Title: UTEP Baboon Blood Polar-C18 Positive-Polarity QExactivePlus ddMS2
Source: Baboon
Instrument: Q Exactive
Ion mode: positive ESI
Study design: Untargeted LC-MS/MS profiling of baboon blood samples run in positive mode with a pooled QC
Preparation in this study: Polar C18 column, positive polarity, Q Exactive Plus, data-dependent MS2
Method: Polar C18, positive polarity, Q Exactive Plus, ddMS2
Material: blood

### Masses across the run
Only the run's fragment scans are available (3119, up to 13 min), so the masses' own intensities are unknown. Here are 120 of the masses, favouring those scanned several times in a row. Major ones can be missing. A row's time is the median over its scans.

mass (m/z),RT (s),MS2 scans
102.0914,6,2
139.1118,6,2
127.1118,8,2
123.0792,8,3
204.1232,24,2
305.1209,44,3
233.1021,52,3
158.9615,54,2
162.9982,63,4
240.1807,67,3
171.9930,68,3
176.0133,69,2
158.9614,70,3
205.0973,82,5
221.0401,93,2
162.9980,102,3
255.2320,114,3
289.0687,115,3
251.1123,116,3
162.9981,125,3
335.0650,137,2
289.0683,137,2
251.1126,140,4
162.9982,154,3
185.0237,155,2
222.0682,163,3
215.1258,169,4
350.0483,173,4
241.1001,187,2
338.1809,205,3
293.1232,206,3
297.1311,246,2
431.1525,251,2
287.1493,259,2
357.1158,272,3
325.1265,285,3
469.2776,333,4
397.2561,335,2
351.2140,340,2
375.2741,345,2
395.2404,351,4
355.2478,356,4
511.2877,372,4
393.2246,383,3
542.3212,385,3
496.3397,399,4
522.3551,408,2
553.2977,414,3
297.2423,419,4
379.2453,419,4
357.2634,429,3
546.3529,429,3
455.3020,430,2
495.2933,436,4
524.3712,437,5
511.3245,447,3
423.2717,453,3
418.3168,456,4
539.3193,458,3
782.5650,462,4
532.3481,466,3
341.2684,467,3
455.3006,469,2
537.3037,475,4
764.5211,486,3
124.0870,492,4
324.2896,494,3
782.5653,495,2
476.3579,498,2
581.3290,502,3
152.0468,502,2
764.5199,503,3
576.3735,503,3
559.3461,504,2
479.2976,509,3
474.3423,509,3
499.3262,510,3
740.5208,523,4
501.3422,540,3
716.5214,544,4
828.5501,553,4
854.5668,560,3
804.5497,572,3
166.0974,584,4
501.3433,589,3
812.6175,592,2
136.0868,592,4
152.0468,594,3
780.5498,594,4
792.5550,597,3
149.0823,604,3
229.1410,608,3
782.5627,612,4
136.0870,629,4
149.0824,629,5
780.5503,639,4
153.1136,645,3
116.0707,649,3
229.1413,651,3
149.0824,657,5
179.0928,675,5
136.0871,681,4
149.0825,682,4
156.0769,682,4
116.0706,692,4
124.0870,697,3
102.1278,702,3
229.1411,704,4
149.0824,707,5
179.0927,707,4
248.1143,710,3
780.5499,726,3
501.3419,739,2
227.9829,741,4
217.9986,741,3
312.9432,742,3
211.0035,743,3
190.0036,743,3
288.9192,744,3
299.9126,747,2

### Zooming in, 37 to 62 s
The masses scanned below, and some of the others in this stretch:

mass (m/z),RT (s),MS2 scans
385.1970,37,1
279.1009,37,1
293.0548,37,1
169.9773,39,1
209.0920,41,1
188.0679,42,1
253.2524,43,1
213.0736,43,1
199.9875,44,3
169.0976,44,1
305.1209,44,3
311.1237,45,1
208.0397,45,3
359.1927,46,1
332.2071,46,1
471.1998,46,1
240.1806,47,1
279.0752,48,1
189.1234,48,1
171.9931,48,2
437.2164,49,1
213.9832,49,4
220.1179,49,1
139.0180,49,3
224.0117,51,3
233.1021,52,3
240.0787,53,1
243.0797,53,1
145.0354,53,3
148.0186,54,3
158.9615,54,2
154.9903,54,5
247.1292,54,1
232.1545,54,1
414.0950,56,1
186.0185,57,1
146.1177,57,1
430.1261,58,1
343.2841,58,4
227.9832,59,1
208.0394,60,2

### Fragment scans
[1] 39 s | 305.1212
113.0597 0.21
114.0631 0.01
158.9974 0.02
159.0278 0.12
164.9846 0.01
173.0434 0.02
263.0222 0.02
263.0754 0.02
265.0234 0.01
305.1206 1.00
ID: Neutral losses: C3H6 to 263.0754. By mass alone: 113.0597 C6H9O2+.

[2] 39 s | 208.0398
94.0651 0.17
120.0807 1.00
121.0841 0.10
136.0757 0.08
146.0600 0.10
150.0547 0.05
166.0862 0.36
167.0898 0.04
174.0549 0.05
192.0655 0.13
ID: Not annotated.

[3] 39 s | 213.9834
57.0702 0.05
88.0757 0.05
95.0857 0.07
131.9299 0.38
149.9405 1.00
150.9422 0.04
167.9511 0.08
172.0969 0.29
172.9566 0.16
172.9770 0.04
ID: Not annotated.

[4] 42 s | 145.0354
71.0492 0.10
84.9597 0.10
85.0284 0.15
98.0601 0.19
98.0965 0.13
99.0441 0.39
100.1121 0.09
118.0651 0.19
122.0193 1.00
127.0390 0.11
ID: By mass alone: 99.0441 C5H7O2+, 85.0284 C4H5O2+, 71.0492 C4H7O+.

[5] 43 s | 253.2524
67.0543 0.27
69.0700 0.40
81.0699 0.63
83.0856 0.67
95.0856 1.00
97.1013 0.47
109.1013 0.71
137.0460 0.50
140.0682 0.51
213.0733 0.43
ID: C17H33O+; most likely C17H32O as [M+H]+. No structure assigned. (p = 0.77).
Peaks: 109.1013 C8H13+; 97.1013 C7H13+; 95.0856 C7H11+; 83.0856 C6H11+; 81.0699 C6H9+; 69.0700 C5H9+; 67.0543 C5H7+

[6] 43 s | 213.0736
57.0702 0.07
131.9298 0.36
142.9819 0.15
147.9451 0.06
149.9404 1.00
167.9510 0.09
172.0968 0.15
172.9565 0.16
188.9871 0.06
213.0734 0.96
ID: Ion formula probably C8H14NaO5+. Another ion of the same compound would help confirm this. Much of the strong signal is not assigned to this ion.

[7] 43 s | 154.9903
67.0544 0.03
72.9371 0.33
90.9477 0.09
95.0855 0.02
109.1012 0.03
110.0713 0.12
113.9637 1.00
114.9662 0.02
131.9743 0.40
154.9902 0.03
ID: Reads as inorganic or metal-containing ion. (p = 0.80)

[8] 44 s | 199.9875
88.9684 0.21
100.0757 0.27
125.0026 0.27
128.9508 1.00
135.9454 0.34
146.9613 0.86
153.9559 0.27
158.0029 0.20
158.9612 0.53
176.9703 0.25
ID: Reads as inorganic or metal-containing ion. (p = 0.80)

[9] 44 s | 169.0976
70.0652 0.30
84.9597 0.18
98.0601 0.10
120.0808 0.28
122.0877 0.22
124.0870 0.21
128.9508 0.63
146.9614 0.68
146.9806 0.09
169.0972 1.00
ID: Ion formula probably C8H13N2O2+. The call may need more than this one scan.

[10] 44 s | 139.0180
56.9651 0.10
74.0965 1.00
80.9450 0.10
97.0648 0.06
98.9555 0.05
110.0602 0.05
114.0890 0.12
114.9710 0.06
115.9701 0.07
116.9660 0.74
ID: Unassigned.

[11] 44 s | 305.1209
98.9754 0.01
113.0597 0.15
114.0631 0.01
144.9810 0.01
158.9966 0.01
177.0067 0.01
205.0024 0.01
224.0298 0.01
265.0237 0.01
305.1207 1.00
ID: Ranked ion formulas (unconfirmed): C17H21O3S+, score 0.18. By mass alone: 113.0597 C6H9O2+.

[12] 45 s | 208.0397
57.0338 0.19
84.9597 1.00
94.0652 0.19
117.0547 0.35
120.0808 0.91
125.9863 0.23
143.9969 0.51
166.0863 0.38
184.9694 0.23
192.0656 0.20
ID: By mass alone: 117.0547 C5H9O3+, 57.0338 C3H5O+.

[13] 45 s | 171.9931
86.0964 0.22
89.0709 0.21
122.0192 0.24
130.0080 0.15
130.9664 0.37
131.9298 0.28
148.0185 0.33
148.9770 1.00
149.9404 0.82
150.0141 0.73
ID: Reads as inorganic or metal-containing ion. (p = 0.80)

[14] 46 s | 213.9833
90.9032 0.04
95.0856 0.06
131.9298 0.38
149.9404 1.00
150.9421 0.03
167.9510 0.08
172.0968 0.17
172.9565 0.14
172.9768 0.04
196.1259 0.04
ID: No annotation.

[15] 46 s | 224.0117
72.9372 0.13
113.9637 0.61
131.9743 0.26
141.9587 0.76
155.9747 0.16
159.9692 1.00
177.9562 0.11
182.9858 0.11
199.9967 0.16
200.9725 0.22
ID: Reads as inorganic or metal-containing ion. (p = 0.80)

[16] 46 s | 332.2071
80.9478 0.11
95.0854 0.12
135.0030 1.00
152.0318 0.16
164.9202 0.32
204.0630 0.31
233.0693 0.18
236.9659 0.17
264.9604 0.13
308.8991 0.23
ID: Ion formula probably C16H30NO6+. The call may need more than this one scan. Much of the strong signal is not assigned to this ion.

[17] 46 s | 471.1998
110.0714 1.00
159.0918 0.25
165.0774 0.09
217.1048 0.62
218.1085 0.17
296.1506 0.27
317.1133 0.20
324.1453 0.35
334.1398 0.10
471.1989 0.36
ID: [M+H]+ of C22H26N6O6; probably NC(Cc1cnc[nH]1)C(=O)NC(Cc1c[nH]c2ccccc12)C(=O)NC(CCC(=O)O)C(=O)O or a near isomer. (p = 0.74).
Peaks: 471.1989 C22H27N6O6+ (precursor); 334.1398 C16H20N3O5+; 317.1133 C16H17N2O5+; 296.1506 C16H18N5O+; 217.1048 C6H13N6O3+; 165.0774 C7H9N4O+; 159.0918 C10H11N2+; 110.0714 C5H8N3+

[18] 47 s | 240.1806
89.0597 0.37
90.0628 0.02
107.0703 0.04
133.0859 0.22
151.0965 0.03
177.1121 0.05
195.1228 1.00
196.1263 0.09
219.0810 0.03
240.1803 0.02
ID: Likely 3,6,9,12-Tetraoxatetradecan-1-ol, CCOCCOCCOCCOCCO (C10H22O5, [M+NH4]+). (p = 0.73).
Chance of each structure for C10H22O5 [M+NH4]+: 3,6,9,12-Tetraoxatetradecan-1-ol, CCOCCOCCOCCOCCO, p=0.73; other, p=0.27
Peaks: 240.1803 C10H26NO5+ (precursor); 195.1228 C8H19O5+ (loss of C2H7N); 177.1121 C8H17O4+; 89.0597 C4H9O2+

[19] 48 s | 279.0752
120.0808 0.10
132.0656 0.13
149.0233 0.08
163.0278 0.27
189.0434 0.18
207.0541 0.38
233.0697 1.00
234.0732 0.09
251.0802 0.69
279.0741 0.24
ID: Reads as metal adduct ion. (p = 0.60)

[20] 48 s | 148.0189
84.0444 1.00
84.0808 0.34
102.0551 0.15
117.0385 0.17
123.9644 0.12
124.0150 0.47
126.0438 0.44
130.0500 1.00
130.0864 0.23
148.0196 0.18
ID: Not annotated.

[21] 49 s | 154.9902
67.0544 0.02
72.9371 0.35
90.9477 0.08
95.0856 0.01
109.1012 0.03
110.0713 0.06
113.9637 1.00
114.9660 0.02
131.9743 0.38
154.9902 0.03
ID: Reads as inorganic or metal-containing ion. (p = 0.80)

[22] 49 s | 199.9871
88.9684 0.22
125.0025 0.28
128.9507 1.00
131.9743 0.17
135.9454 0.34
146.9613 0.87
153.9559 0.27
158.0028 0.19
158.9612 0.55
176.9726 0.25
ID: Reads as inorganic or metal-containing ion. (p = 0.80)

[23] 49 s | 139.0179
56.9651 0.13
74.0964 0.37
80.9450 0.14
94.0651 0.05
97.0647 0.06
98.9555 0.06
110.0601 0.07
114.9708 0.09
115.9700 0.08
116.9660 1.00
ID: Unassigned.

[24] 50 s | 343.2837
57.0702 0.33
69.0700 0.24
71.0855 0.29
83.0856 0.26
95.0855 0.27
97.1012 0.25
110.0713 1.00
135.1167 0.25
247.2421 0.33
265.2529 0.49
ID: Ion formula C20H39O4+; adduct and structure open. (p = 1.00). Class: Fatty Acyls.
Peaks: 265.2529 C18H33O+ (loss of C2H6O3); 247.2421 C18H31+; 135.1167 C10H15+; 97.1012 C7H13+; 95.0855 C7H11+; 83.0856 C6H11+; 71.0855 C5H11+; 69.0700 C5H9+; 57.0702 C4H9+

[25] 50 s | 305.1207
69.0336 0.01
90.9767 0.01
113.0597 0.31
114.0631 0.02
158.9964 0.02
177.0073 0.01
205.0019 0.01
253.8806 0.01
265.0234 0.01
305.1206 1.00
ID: Ranked ion formulas (unconfirmed): C17H21O3S+, score 0.10. By mass alone: 113.0597 C6H9O2+.

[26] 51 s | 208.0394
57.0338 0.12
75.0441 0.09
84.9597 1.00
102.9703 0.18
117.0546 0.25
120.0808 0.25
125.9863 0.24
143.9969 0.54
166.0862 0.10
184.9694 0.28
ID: By mass alone: 117.0546 C5H9O3+, 75.0441 C3H7O2+, 57.0338 C3H5O+.

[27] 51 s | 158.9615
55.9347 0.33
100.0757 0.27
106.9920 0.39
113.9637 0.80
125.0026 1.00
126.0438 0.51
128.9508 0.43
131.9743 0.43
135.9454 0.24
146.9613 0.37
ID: Reads as salt cluster ion. (p = 0.80)

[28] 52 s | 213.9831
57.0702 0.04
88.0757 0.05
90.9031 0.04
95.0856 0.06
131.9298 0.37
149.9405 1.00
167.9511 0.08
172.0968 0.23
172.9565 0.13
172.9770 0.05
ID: No confident match or formula.

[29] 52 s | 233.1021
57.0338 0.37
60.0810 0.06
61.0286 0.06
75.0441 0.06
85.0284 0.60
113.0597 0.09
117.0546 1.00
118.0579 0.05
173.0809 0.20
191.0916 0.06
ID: Ion formula probably C10H17O6+. (p = 0.69).
Peaks: 191.0916 C8H15O5+ (loss of C2H2O); 173.0809 C8H13O4+ (loss of C2H4O2); 117.0546 C5H9O3+; 113.0597 C6H9O2+; 85.0284 C4H5O2+; 75.0441 C3H7O2+; 61.0286 C2H5O2+; 57.0338 C3H5O+

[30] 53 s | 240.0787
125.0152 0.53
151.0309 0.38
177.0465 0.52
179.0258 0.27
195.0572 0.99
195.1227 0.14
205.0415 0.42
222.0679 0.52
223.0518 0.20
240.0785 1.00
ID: Likely Hydroxynorketamine, NC1(c2ccccc2Cl)CCCC(O)C1=O (C12H14ClNO2, [M+H]+). (p = 0.71). Class: Benzene and substituted derivatives.
Chance of each structure for C12H14ClNO2 [M+H]+: Hydroxynorketamine, NC1(c2ccccc2Cl)CCCC(O)C1=O, p=0.71; 2-amino-2-(2-chlorophenyl)-5-hydroxycyclohexan-1-one, NC1(c2ccccc2Cl)CCC(O)CC1=O, p=0.05; other, p=0.24
Peaks: 240.0785 C12H15ClNO2+ (precursor); 223.0518 C12H12ClO2+ (loss of NH3); 222.0679 C12H13ClNO+ (loss of H2O); 205.0415 C12H10ClO+ (loss of H2O + NH3); 195.0572 C11H12ClO+ (loss of CH3NO); 179.0258 C10H8ClO+ (loss of C2H7NO); 177.0465 C11H10Cl+ (loss of CH5NO2); 151.0309 C9H8Cl+ (loss of C3H7NO2); 125.0152 C7H6Cl+ chlorobenzyl

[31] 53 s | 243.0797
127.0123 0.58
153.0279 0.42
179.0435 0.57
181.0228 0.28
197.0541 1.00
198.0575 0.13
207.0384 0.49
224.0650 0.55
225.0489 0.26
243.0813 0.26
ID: Unknown.

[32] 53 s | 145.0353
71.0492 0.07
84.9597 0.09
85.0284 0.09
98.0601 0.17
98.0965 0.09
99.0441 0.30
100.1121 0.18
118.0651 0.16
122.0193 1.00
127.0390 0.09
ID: By mass alone: 99.0441 C5H7O2+, 85.0284 C4H5O2+, 71.0492 C4H7O+.

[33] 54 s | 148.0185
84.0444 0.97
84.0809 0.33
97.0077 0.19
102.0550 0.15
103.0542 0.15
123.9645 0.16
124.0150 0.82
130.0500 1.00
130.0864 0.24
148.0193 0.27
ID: Unknown.

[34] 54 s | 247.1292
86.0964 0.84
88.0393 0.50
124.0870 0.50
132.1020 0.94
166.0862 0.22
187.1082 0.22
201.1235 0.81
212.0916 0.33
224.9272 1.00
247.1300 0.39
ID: Ion formula C10H19N2O5+; adduct and structure open. (p = 1.00). Class: Carboxylic acids and derivatives.
Peaks: 247.1300 C10H19N2O5+ (precursor); 212.0916 C10H14NO4+ (loss of H2O + NH3); 201.1235 C9H17N2O3+ (loss of CH2O2); 187.1082 C8H15N2O3+ (loss of C2H4O2); 166.0862 C9H12NO2+; 132.1020 C6H14NO2+; 88.0393 C3H6NO2+; 86.0964 C5H12N+

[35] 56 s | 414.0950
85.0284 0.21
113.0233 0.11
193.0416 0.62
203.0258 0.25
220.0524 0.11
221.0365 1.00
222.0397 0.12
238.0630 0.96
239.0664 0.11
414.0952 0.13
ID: Ion formula probably C18H21ClNO8+. (p = 0.60). Class: Organooxygen compounds.
Peaks: 414.0952 C18H21ClNO8+ (precursor); 238.0630 C12H13ClNO2+; 221.0365 C12H10ClO2+; 220.0524 C12H11ClNO+; 203.0258 C12H8ClO+; 193.0416 C11H10ClO+; 113.0233 C5H5O3+; 85.0284 C4H5O2+

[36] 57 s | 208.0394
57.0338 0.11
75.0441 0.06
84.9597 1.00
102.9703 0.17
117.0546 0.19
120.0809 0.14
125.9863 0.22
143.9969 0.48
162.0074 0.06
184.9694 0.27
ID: Reads as calcium adduct ion (CaC7H10N3O2+). (p = 0.66)

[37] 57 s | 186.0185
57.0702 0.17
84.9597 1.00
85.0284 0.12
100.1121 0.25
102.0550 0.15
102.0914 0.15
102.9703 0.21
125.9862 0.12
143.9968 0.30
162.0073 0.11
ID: Not annotated.

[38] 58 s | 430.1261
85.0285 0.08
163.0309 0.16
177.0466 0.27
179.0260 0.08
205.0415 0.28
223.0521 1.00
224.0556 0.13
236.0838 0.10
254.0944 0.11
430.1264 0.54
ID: C19H25ClNO8+; most likely C19H24ClNO8 as [M+H]+. No structure assigned. (p = 0.88). Class: Organooxygen compounds.
Chance of each structure for C19H24ClNO8 [M+H]+: CNC1(c2ccccc2Cl)CCCC(OC2OC(C(=O)O)C(O)C(O)C2O)C1=O (in silico), p=0.13; CNC1(c2ccccc2Cl)CC(OC2OC(C(=O)O)C(O)C(O)C2O)CCC1=O (in silico), p=0.05; other, p=0.82
Peaks: 430.1264 C19H25ClNO8+ (precursor); 254.0944 C13H17ClNO2+; 236.0838 C13H15ClNO+; 223.0521 C12H12ClO2+; 205.0415 C12H10ClO+; 179.0260 C10H8ClO+; 177.0466 C11H10Cl+; 163.0309 C10H8Cl+; 85.0285 C4H5O2+

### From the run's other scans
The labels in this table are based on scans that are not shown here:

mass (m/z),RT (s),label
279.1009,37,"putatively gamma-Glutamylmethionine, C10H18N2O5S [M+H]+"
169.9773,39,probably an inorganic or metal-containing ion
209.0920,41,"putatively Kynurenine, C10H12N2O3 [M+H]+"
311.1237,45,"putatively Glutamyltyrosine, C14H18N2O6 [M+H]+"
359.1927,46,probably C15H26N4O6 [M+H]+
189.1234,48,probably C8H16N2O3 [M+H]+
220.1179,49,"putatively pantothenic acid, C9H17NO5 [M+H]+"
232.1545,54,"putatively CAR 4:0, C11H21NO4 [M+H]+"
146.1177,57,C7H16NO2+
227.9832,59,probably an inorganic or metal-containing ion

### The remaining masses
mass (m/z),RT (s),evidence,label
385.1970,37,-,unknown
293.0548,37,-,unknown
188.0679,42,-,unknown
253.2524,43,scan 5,probably C17H32O [M+H]+
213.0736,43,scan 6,tentatively C8H14NaO5+ (the spectrum may be mixed)
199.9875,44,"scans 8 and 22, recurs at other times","probably an inorganic or metal-containing ion (perhaps background, or a peak's tail)"
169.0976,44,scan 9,tentatively C8H13N2O2+
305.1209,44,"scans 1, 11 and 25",unknown
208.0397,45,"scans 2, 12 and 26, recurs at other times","unknown (perhaps background, or a peak's tail)"
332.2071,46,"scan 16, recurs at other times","tentatively C16H30NO6+ (the spectrum may be mixed) (perhaps background, or a peak's tail)"
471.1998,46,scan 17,"likely NC(Cc1cnc[nH]1)C(=O)NC(Cc1c[nH]c2ccccc12)C(=O)NC(CCC(=O)O)C(=O)O or an isomer, C22H26N6O6 [M+H]+"
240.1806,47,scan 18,"likely 3,6,9,12-Tetraoxatetradecan-1-ol, C10H22O5 [M+NH4]+, usually a lab contaminant"
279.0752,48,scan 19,probably a metal adduct ion
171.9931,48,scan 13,probably an inorganic or metal-containing ion
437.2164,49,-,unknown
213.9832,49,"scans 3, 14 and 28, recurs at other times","unknown (perhaps background, or a peak's tail)"
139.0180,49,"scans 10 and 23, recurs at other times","unknown (perhaps background, or a peak's tail)"
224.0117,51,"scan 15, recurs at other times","probably an inorganic or metal-containing ion (perhaps background, or a peak's tail)"
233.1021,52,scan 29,tentatively C10H17O6+
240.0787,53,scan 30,"likely Hydroxynorketamine, C12H14ClNO2 [M+H]+"
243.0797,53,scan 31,unknown
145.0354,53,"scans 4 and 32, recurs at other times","unknown (perhaps background, or a peak's tail)"
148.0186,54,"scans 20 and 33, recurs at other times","unknown (perhaps background, or a peak's tail)"
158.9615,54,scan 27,probably a salt cluster ion
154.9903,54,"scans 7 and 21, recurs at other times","probably an inorganic or metal-containing ion (perhaps background, or a peak's tail)"
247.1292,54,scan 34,C10H19N2O5+
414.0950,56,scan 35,tentatively C18H21ClNO8+
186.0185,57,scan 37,unknown
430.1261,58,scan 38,probably C19H24ClNO8 [M+H]+
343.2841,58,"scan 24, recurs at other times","C20H39O4+ (perhaps background, or a peak's tail)"
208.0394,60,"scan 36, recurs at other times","probably a calcium adduct ion (perhaps background, or a peak's tail)"